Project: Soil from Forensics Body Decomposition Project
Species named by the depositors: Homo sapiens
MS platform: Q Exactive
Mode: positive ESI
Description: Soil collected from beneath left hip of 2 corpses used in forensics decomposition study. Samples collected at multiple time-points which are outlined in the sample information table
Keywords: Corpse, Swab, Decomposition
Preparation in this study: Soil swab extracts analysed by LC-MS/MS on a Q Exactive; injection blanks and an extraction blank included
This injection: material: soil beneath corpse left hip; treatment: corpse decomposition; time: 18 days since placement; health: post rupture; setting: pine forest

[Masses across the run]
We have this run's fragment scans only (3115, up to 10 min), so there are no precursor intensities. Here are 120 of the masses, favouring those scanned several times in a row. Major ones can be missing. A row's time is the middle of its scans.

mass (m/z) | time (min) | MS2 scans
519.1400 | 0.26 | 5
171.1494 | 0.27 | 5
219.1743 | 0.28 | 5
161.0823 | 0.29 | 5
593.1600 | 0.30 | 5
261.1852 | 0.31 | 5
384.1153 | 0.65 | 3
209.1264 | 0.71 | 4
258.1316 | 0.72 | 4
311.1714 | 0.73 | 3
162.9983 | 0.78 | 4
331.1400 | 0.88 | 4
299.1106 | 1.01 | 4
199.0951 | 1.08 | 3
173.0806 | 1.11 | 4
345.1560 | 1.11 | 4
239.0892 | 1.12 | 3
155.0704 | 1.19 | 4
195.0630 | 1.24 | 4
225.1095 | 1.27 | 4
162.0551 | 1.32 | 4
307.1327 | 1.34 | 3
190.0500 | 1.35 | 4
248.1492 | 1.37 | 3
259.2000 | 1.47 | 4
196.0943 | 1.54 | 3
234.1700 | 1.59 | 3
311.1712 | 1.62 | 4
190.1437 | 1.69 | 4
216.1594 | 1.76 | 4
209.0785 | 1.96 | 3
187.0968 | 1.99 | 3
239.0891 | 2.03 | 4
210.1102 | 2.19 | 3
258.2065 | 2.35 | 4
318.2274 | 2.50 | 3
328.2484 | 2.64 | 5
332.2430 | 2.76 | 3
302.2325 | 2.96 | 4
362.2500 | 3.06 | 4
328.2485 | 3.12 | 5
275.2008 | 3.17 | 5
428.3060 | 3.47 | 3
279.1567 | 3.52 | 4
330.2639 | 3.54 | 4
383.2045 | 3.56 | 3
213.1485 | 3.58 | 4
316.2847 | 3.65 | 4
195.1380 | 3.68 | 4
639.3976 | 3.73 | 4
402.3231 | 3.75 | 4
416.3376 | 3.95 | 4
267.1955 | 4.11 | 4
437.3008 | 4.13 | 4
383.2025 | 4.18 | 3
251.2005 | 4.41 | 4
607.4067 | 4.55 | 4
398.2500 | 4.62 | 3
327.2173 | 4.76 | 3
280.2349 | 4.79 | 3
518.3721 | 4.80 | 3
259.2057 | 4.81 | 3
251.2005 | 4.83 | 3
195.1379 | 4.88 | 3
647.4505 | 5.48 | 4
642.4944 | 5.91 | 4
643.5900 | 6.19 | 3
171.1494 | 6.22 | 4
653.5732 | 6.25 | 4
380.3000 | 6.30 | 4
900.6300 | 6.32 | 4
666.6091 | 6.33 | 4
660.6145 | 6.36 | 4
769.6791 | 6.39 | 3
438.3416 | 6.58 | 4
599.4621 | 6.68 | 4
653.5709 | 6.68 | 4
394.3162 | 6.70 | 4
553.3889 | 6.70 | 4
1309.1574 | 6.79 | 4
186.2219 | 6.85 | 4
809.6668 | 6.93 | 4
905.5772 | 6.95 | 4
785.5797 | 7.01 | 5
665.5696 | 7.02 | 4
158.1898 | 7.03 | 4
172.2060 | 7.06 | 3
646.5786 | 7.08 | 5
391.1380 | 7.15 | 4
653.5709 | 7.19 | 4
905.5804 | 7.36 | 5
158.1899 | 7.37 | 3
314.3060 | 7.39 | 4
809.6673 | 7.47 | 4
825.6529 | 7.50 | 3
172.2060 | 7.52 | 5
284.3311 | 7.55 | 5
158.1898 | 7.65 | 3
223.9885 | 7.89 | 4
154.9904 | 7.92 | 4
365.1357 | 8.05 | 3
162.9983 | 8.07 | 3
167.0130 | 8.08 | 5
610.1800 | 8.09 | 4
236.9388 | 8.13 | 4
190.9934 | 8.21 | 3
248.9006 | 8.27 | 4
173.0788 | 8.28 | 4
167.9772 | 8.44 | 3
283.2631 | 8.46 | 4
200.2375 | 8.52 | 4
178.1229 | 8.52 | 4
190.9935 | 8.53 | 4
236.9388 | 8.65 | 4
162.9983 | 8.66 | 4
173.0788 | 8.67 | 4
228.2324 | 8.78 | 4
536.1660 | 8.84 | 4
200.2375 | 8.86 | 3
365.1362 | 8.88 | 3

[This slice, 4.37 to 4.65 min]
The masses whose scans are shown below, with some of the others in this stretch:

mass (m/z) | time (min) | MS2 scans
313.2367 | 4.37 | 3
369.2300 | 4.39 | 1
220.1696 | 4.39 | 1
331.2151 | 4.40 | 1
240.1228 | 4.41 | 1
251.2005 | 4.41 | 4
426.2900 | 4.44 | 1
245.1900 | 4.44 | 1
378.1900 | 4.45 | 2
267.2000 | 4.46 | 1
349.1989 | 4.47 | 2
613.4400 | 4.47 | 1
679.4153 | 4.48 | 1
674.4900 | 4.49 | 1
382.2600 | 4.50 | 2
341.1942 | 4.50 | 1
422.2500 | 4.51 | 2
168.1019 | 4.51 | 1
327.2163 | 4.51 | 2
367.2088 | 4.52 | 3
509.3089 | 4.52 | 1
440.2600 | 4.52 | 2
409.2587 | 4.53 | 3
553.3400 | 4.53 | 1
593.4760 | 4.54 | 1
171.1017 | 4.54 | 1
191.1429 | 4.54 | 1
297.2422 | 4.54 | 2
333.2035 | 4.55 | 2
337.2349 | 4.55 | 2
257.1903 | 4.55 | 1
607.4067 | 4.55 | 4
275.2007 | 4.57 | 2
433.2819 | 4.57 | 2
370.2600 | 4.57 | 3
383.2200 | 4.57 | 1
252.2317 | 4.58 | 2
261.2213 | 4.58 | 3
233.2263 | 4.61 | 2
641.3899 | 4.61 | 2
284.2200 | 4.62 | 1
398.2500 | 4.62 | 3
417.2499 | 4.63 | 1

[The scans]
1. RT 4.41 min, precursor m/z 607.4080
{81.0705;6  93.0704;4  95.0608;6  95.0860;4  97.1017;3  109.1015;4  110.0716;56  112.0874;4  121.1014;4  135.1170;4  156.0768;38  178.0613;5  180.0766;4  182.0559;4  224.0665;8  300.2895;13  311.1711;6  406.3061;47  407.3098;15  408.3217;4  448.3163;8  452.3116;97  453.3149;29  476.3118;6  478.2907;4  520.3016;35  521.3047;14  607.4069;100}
Small ions: 156.0768 C6H10N3O2+, 110.0716 C5H8N3+, 95.0608 C5H7N2+, 81.0705 C6H9+. Commonly read as 110.0716 (histidine immonium), though other structures fit.

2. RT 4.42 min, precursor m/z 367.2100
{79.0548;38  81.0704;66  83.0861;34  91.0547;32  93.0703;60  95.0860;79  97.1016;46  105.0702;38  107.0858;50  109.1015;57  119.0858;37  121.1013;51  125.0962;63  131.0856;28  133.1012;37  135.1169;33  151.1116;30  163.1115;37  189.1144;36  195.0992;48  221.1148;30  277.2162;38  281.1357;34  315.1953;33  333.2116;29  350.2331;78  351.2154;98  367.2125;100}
Small ions: 131.0856 C10H11+, 119.0858 C9H11+, 109.1015 C8H13+, 107.0858 C8H11+, 105.0702 C8H9+, 97.1016 C7H13+, 95.0860 C7H11+, 93.0703 C7H9+, 91.0547 C7H7+, 83.0861 C6H11+, 81.0704 C6H9+, 79.0548 C6H7+. Commonly read as 91.0547 (benzyl or tropylium), though other structures fit.

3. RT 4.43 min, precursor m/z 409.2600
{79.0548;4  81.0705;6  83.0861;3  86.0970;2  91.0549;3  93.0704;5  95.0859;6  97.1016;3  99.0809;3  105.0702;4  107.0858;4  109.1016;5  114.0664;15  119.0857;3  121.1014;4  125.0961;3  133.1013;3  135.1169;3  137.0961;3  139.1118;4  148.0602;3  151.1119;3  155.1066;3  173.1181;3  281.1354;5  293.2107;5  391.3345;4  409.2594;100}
Tentative formulas, best first: C24H33N4O2+, score 0.35. Small ions: 173.1181 C9H17O3+, 151.1119 C10H15O+, 139.1118 C9H15O+, 137.0961 C9H13O+, 119.0857 C9H11+, 114.0664 C4H8N3O+, 109.1016 C8H13+, 107.0858 C8H11+, 105.0702 C8H9+, 99.0809 C6H11O+, 97.1016 C7H13+, 95.0859 C7H11+, 93.0704 C7H9+, 91.0549 C7H7+, 86.0970 C5H12N+, 83.0861 C6H11+, 81.0705 C6H9+, 79.0548 C6H7+. Commonly read as 91.0549 (benzyl or tropylium), 86.0970 (leucine or isoleucine immonium), though other structures fit.

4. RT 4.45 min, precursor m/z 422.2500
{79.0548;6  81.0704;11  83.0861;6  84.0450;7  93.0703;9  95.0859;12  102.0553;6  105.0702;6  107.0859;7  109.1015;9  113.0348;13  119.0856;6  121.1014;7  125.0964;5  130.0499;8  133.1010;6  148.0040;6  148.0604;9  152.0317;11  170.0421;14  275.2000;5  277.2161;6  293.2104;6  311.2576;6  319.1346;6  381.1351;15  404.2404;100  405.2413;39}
Losses from the precursor: H2O to 404.2404. Small ions: 130.0499 C5H8NO3+, 119.0856 C9H11+, 113.0348 C4H5N2O2+, 109.1015 C8H13+, 107.0859 C8H11+, 105.0702 C8H9+, 102.0553 C4H8NO2+, 95.0859 C7H11+, 93.0703 C7H9+, 84.0450 C4H6NO+, 83.0861 C6H11+, 81.0704 C6H9+, 79.0548 C6H7+.

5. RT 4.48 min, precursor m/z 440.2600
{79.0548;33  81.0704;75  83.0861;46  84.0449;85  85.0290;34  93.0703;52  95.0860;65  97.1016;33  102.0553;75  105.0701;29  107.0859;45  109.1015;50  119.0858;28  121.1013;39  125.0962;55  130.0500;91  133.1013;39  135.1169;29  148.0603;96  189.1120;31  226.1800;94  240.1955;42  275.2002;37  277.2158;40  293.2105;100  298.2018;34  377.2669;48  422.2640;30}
Small ions: 130.0500 C5H8NO3+, 119.0858 C9H11+, 109.1015 C8H13+, 107.0859 C8H11+, 105.0701 C8H9+, 102.0553 C4H8NO2+, 97.1016 C7H13+, 95.0860 C7H11+, 93.0703 C7H9+, 85.0290 C4H5O2+, 84.0449 C4H6NO+, 83.0861 C6H11+, 81.0704 C6H9+, 79.0548 C6H7+. Commonly read as 84.0449 (glutamate or glutamine fragment), though other structures fit.

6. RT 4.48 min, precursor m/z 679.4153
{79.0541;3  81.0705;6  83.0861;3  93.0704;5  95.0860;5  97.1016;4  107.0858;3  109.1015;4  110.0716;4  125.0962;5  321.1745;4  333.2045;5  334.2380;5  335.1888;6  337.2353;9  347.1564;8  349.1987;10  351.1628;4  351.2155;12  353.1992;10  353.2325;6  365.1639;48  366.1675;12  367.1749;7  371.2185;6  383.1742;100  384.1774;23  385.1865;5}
Small ions: 95.0860 C7H11+, 81.0705 C6H9+.

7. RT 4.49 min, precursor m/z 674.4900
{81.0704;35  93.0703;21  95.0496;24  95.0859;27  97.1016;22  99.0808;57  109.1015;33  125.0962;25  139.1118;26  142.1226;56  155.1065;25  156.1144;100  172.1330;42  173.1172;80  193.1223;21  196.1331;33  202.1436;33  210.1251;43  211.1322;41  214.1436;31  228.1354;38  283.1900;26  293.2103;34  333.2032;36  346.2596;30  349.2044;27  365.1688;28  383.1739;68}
Small ions: 142.1226 C8H16NO+, 139.1118 C9H15O+, 109.1015 C8H13+, 99.0808 C6H11O+, 97.1016 C7H13+, 95.0859 C7H11+, 95.0496 C6H7O+, 93.0703 C7H9+, 81.0704 C6H9+.

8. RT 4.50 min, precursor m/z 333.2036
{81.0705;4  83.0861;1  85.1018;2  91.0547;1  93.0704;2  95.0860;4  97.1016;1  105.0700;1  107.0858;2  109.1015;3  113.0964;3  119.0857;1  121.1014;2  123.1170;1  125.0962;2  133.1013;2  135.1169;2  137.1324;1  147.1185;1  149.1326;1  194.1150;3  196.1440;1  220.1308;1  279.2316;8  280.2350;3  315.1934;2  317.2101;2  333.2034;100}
Likely formula C18H30O4 ([M+Na]+, ion C18H30NaO4+). Confidence 0.90.
Assigned peaks:
  81.0705: C6H9+
  83.0861: C6H11+
  85.1018: C6H13+
  91.0547: C7H7+
  93.0704: C7H9+
  95.0860: C7H11+
  97.1016: C7H13+
  105.0700: C8H9+
  107.0858: C8H11+
  109.1015: C8H13+
  113.0964: C7H13O+
  119.0857: C9H11+
  123.1170: C9H15+
  137.1324: C10H17+
  149.1326: C11H17+
  315.1934: C18H28NaO3+ (loss of H2O)
  333.2034: precursor

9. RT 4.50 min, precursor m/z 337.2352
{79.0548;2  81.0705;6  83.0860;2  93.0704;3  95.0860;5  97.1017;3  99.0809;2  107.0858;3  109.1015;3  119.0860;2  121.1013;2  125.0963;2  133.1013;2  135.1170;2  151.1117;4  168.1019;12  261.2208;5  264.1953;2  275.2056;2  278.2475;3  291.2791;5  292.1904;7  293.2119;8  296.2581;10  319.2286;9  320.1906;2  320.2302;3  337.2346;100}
Ion formula probably C18H34NaO4+. This ion alone may not settle the call.

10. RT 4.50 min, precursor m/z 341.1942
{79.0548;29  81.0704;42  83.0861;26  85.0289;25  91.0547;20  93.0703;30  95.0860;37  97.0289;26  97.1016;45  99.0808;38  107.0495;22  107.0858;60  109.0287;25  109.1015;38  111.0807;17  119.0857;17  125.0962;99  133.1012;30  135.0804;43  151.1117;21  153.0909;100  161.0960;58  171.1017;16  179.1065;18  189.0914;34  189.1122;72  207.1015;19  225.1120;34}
Small ions: 171.1017 C9H15O3+, 135.0804 C9H11O+, 119.0857 C9H11+, 111.0807 C7H11O+, 109.1015 C8H13+, 109.0287 C6H5O2+, 107.0858 C8H11+, 107.0495 C7H7O+, 99.0808 C6H11O+, 97.1016 C7H13+, 97.0289 C5H5O2+, 95.0860 C7H11+, 93.0703 C7H9+, 91.0547 C7H7+, 85.0289 C4H5O2+, 83.0861 C6H11+, 81.0704 C6H9+, 79.0548 C6H7+. Commonly read as 91.0547 (benzyl or tropylium), though other structures fit.

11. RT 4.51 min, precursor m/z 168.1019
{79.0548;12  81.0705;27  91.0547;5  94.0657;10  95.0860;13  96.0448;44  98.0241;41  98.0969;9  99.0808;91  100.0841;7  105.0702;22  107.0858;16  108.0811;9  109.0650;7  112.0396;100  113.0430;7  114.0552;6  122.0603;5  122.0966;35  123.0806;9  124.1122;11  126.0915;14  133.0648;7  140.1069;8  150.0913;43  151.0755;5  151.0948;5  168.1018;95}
Ion formula C9H14NO2+; adduct and structure open. Confidence 0.99.
Assigned peaks:
  79.0548: C6H7+ (loss of C3H7NO2)
  81.0705: C6H9+ (loss of C3H5NO2)
  91.0547: C7H7+ (loss of C2H7NO2)
  94.0657: C6H8N+ (loss of C3H6O2)
  95.0860: C7H11+ (loss of C2H3NO2)
  96.0448: C5H6NO+ (loss of C4H8O)
  98.0241: C4H4NO2+ (loss of C5H10)
  98.0969: C6H12N+ (loss of C3H2O2)
  99.0808: C6H11O+ (loss of C3H3NO)
  105.0702: C8H9+ (loss of CH5NO2)
  107.0858: C8H11+ (loss of CH3NO2)
  108.0811: C7H10N+ (loss of C2H4O2)
  109.0650: C7H9O+ (loss of C2H5NO)
  112.0396: C5H6NO2+ (loss of C4H8)
  114.0552: C5H8NO2+ (loss of C4H6)
  122.0603: C7H8NO+ (loss of C2H6O)
  122.0966: C8H12N+ (loss of CH2O2)
  123.0806: C8H11O+ (loss of CH3NO)
  124.1122: C8H14N+ (loss of CO2)
  126.0915: C7H12NO+ (loss of C2H2O)
  133.0648: C9H9O+ (loss of H2O + NH3)
  140.1069: C8H14NO+ (loss of CO)
  150.0913: C9H12NO+ (loss of H2O)
  151.0755: C9H11O2+ (loss of NH3)
  168.1018: precursor

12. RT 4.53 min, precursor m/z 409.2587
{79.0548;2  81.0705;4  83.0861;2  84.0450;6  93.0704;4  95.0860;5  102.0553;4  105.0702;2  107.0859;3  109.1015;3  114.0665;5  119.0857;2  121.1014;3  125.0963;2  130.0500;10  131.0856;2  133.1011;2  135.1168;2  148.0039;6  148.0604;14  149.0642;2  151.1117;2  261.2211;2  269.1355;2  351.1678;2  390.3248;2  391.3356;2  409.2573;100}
Ion formula probably C23H37O6+. A better scan would help confirm this.

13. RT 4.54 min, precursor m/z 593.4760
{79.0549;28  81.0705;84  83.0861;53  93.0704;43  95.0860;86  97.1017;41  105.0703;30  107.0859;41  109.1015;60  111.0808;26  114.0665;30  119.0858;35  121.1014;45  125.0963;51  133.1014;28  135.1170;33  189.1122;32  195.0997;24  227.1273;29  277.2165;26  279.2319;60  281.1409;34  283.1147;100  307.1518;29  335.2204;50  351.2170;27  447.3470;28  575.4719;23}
Small ions: 119.0858 C9H11+, 114.0665 C4H8N3O+, 111.0808 C7H11O+, 109.1015 C8H13+, 107.0859 C8H11+, 105.0703 C8H9+, 97.1017 C7H13+, 95.0860 C7H11+, 93.0704 C7H9+, 83.0861 C6H11+, 81.0705 C6H9+, 79.0549 C6H7+.

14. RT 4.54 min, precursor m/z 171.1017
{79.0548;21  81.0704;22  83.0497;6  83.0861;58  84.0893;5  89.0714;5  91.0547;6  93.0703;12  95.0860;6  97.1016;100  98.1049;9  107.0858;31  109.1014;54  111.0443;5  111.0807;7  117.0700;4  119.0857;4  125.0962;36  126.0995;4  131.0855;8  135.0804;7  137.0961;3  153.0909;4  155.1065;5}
Ion formula C9H15O3+; adduct and structure open. Confidence 1.00.
Assigned peaks:
  79.0548: C6H7+ (loss of C3H8O3)
  81.0704: C6H9+ (loss of C3H6O3)
  83.0497: C5H7O+ (loss of C4H8O2)
  83.0861: C6H11+ (loss of C3H4O3)
  91.0547: C7H7+
  93.0703: C7H9+ (loss of C2H6O3)
  95.0860: C7H11+ (loss of C2H4O3)
  97.1016: C7H13+ (loss of C2H2O3)
  107.0858: C8H11+ (loss of CH2O2 + H2O)
  109.1014: C8H13+ (loss of CH2O3)
  111.0443: C6H7O2+ (loss of C3H8O)
  111.0807: C7H11O+ (loss of C2H4O2)
  117.0700: C9H9+ (loss of 3 H2O)
  135.0804: C9H11O+ (loss of 2 H2O)

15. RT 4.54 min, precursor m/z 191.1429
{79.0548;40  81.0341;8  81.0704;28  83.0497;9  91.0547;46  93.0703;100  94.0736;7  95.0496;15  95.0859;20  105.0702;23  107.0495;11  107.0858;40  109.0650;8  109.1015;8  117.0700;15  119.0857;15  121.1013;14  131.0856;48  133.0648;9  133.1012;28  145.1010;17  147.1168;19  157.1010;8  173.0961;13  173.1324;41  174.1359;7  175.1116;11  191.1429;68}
Ion formula C13H19O+; adduct and structure open. Confidence 1.00.
Assigned peaks:
  79.0548: C6H7+
  81.0341: C5H5O+
  81.0704: C6H9+
  83.0497: C5H7O+
  91.0547: C7H7+
  93.0703: C7H9+ (loss of C6H10O)
  95.0496: C6H7O+ (loss of C7H12)
  95.0859: C7H11+ (loss of C6H8O)
  105.0702: C8H9+ (loss of C5H10O)
  107.0495: C7H7O+ (loss of C6H12)
  107.0858: C8H11+ (loss of C5H8O)
  109.0650: C7H9O+ (loss of C6H10)
  109.1015: C8H13+ (loss of C5H6O)
  117.0700: C9H9+ (loss of C4H10O)
  119.0857: C9H11+ (loss of C4H8O)
  131.0856: C10H11+ (loss of C3H8O)
  133.0648: C9H9O+ (loss of C4H10)
  145.1010: C11H13+ (loss of C2H6O)
  147.1168: C11H15+ (loss of C2H4O)
  157.1010: C12H13+
  173.1324: C13H17+ (loss of H2O)
  175.1116: C12H15O+ (loss of CH4)
  191.1429: precursor

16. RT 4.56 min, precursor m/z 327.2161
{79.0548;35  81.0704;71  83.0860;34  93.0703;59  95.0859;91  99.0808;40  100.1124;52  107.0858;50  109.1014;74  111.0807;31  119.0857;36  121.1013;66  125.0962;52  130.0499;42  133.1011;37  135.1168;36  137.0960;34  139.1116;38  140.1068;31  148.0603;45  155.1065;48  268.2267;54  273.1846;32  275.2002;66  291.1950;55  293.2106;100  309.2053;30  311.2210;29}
Ion formula C18H31O5+; adduct and structure open. Confidence 1.00.
Assigned peaks:
  79.0548: C6H7+
  81.0704: C6H9+
  83.0860: C6H11+
  93.0703: C7H9+
  95.0859: C7H11+
  99.0808: C6H11O+
  107.0858: C8H11+
  109.1014: C8H13+
  111.0807: C7H11O+
  119.0857: C9H11+
  137.0960: C9H13O+
  139.1116: C9H15O+
  155.1065: C9H15O2+
  273.1846: C18H25O2+ (loss of 3 H2O)
  291.1950: C18H27O3+ (loss of 2 H2O)
  309.2053: C18H29O4+ (loss of H2O)

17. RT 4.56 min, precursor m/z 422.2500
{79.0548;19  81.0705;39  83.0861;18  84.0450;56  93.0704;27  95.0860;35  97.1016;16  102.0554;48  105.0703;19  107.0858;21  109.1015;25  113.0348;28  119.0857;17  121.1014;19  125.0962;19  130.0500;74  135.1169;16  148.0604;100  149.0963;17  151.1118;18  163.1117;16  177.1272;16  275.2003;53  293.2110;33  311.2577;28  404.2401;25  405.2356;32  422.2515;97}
Losses from the precursor: H2O to 404.2401. Small ions: 151.1118 C10H15O+, 149.0963 C10H13O+, 130.0500 C5H8NO3+, 119.0857 C9H11+, 113.0348 C4H5N2O2+, 109.1015 C8H13+, 107.0858 C8H11+, 105.0703 C8H9+, 102.0554 C4H8NO2+, 97.1016 C7H13+, 95.0860 C7H11+, 93.0704 C7H9+, 84.0450 C4H6NO+, 83.0861 C6H11+, 81.0705 C6H9+, 79.0548 C6H7+. Commonly read as 84.0450 (glutamate or glutamine fragment), though other structures fit.

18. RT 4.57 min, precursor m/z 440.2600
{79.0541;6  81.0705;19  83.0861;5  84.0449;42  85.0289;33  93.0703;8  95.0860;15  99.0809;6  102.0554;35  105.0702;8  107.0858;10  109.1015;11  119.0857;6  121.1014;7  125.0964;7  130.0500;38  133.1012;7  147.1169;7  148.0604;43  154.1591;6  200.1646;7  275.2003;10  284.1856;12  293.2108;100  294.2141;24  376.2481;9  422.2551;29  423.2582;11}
Small ions: 154.1591 C10H20N+, 147.1169 C11H15+, 130.0500 C5H8NO3+, 119.0857 C9H11+, 109.1015 C8H13+, 107.0858 C8H11+, 105.0702 C8H9+, 102.0554 C4H8NO2+, 99.0809 C6H11O+, 95.0860 C7H11+, 93.0703 C7H9+, 85.0289 C4H5O2+, 84.0449 C4H6NO+, 83.0861 C6H11+, 81.0705 C6H9+, 79.0541 C6H7+. Commonly read as 84.0449 (glutamate or glutamine fragment), though other structures fit.

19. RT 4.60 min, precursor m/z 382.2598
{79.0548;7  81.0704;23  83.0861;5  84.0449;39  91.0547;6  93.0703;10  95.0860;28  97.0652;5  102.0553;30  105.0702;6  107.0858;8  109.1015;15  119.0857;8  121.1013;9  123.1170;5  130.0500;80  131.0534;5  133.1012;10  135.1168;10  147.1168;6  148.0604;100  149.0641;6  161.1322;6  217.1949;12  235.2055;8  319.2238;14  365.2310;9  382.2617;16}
Likely formula C21H35NO5 ([M+H]+, ion C21H36NO5+). Confidence 0.94. Class: Carboxylic acids and derivatives.
Assigned peaks:
  79.0548: C6H7+
  81.0704: C6H9+
  83.0861: C6H11+
  84.0449: C4H6NO+
  91.0547: C7H7+
  93.0703: C7H9+
  95.0860: C7H11+
  97.0652: C6H9O+
  102.0553: C4H8NO2+
  105.0702: C8H9+
  107.0858: C8H11+
  109.1015: C8H13+
  119.0857: C9H11+
  123.1170: C9H15+
  130.0500: C5H8NO3+
  147.1168: C11H15+
  148.0604: C5H10NO4+
  161.1322: C12H17+
  217.1949: C16H25+
  235.2055: C16H27O+
  382.2617: precursor

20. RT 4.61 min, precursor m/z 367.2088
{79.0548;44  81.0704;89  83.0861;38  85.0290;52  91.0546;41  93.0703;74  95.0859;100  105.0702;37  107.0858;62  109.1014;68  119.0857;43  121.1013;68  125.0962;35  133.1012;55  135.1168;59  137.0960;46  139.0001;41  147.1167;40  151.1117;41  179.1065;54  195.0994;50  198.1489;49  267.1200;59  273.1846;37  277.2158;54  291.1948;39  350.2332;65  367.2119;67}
Ion formula probably C18H32NaO6+. Confidence 0.52.
Assigned peaks:
  79.0548: C6H7+
  81.0704: C6H9+
  83.0861: C6H11+
  85.0290: C4H5O2+
  91.0546: C7H7+
  93.0703: C7H9+
  95.0859: C7H11+
  105.0702: C8H9+
  107.0858: C8H11+
  109.1014: C8H13+
  119.0857: C9H11+
  137.0960: C9H13O+
  139.0001: C4H4NaO4+
  147.1167: C11H15+
  151.1117: C10H15O+
  179.1065: C11H15O2+
  195.0994: C9H16NaO3+
  267.1200: C12H20NaO5+
  273.1846: C18H25O2+
  291.1948: C16H28NaO3+ (loss of C2H4O3)
  367.2119: precursor

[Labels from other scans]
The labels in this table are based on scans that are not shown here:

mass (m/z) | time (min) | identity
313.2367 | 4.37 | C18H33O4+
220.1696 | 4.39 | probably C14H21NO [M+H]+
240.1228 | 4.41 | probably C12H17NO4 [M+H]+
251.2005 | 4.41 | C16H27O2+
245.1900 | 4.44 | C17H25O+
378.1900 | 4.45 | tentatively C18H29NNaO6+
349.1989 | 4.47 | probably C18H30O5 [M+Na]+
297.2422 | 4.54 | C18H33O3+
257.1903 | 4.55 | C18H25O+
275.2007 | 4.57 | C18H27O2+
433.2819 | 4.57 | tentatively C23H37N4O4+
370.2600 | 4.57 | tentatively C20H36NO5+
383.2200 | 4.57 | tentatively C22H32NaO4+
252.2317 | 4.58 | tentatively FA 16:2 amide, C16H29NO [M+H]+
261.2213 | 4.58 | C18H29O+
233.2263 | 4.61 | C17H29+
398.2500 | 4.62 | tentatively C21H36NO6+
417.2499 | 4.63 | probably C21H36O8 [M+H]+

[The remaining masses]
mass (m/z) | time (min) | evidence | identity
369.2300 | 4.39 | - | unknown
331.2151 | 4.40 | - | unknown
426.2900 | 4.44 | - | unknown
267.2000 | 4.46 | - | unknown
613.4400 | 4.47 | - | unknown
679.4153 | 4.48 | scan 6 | unknown
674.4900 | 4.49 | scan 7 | unknown
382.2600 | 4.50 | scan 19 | probably C21H35NO5 [M+H]+
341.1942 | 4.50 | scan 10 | unknown
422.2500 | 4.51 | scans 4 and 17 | unknown
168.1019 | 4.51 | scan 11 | C9H14NO2+
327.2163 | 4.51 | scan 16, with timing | probably [M+H]+ of the molecule that gives 349.1989 (C18H30O5)
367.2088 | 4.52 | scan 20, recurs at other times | tentatively C18H32NaO6+ (perhaps background, or a peak's tail)
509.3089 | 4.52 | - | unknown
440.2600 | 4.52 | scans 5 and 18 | unknown
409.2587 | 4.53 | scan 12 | tentatively C23H37O6+
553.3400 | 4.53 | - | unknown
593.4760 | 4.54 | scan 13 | unknown
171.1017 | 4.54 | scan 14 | C9H15O3+
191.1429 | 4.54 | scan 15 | C13H19O+
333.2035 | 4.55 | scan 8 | probably C18H30O4 [M+Na]+
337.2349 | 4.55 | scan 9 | tentatively C18H34NaO4+
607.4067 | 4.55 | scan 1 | unknown
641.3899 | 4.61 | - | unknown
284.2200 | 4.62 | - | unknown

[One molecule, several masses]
- At 4.47 min, 2 masses probably come from one molecule, C18H30O5: 349.1989 [M+Na]+ and 327.2163 [M+H]+.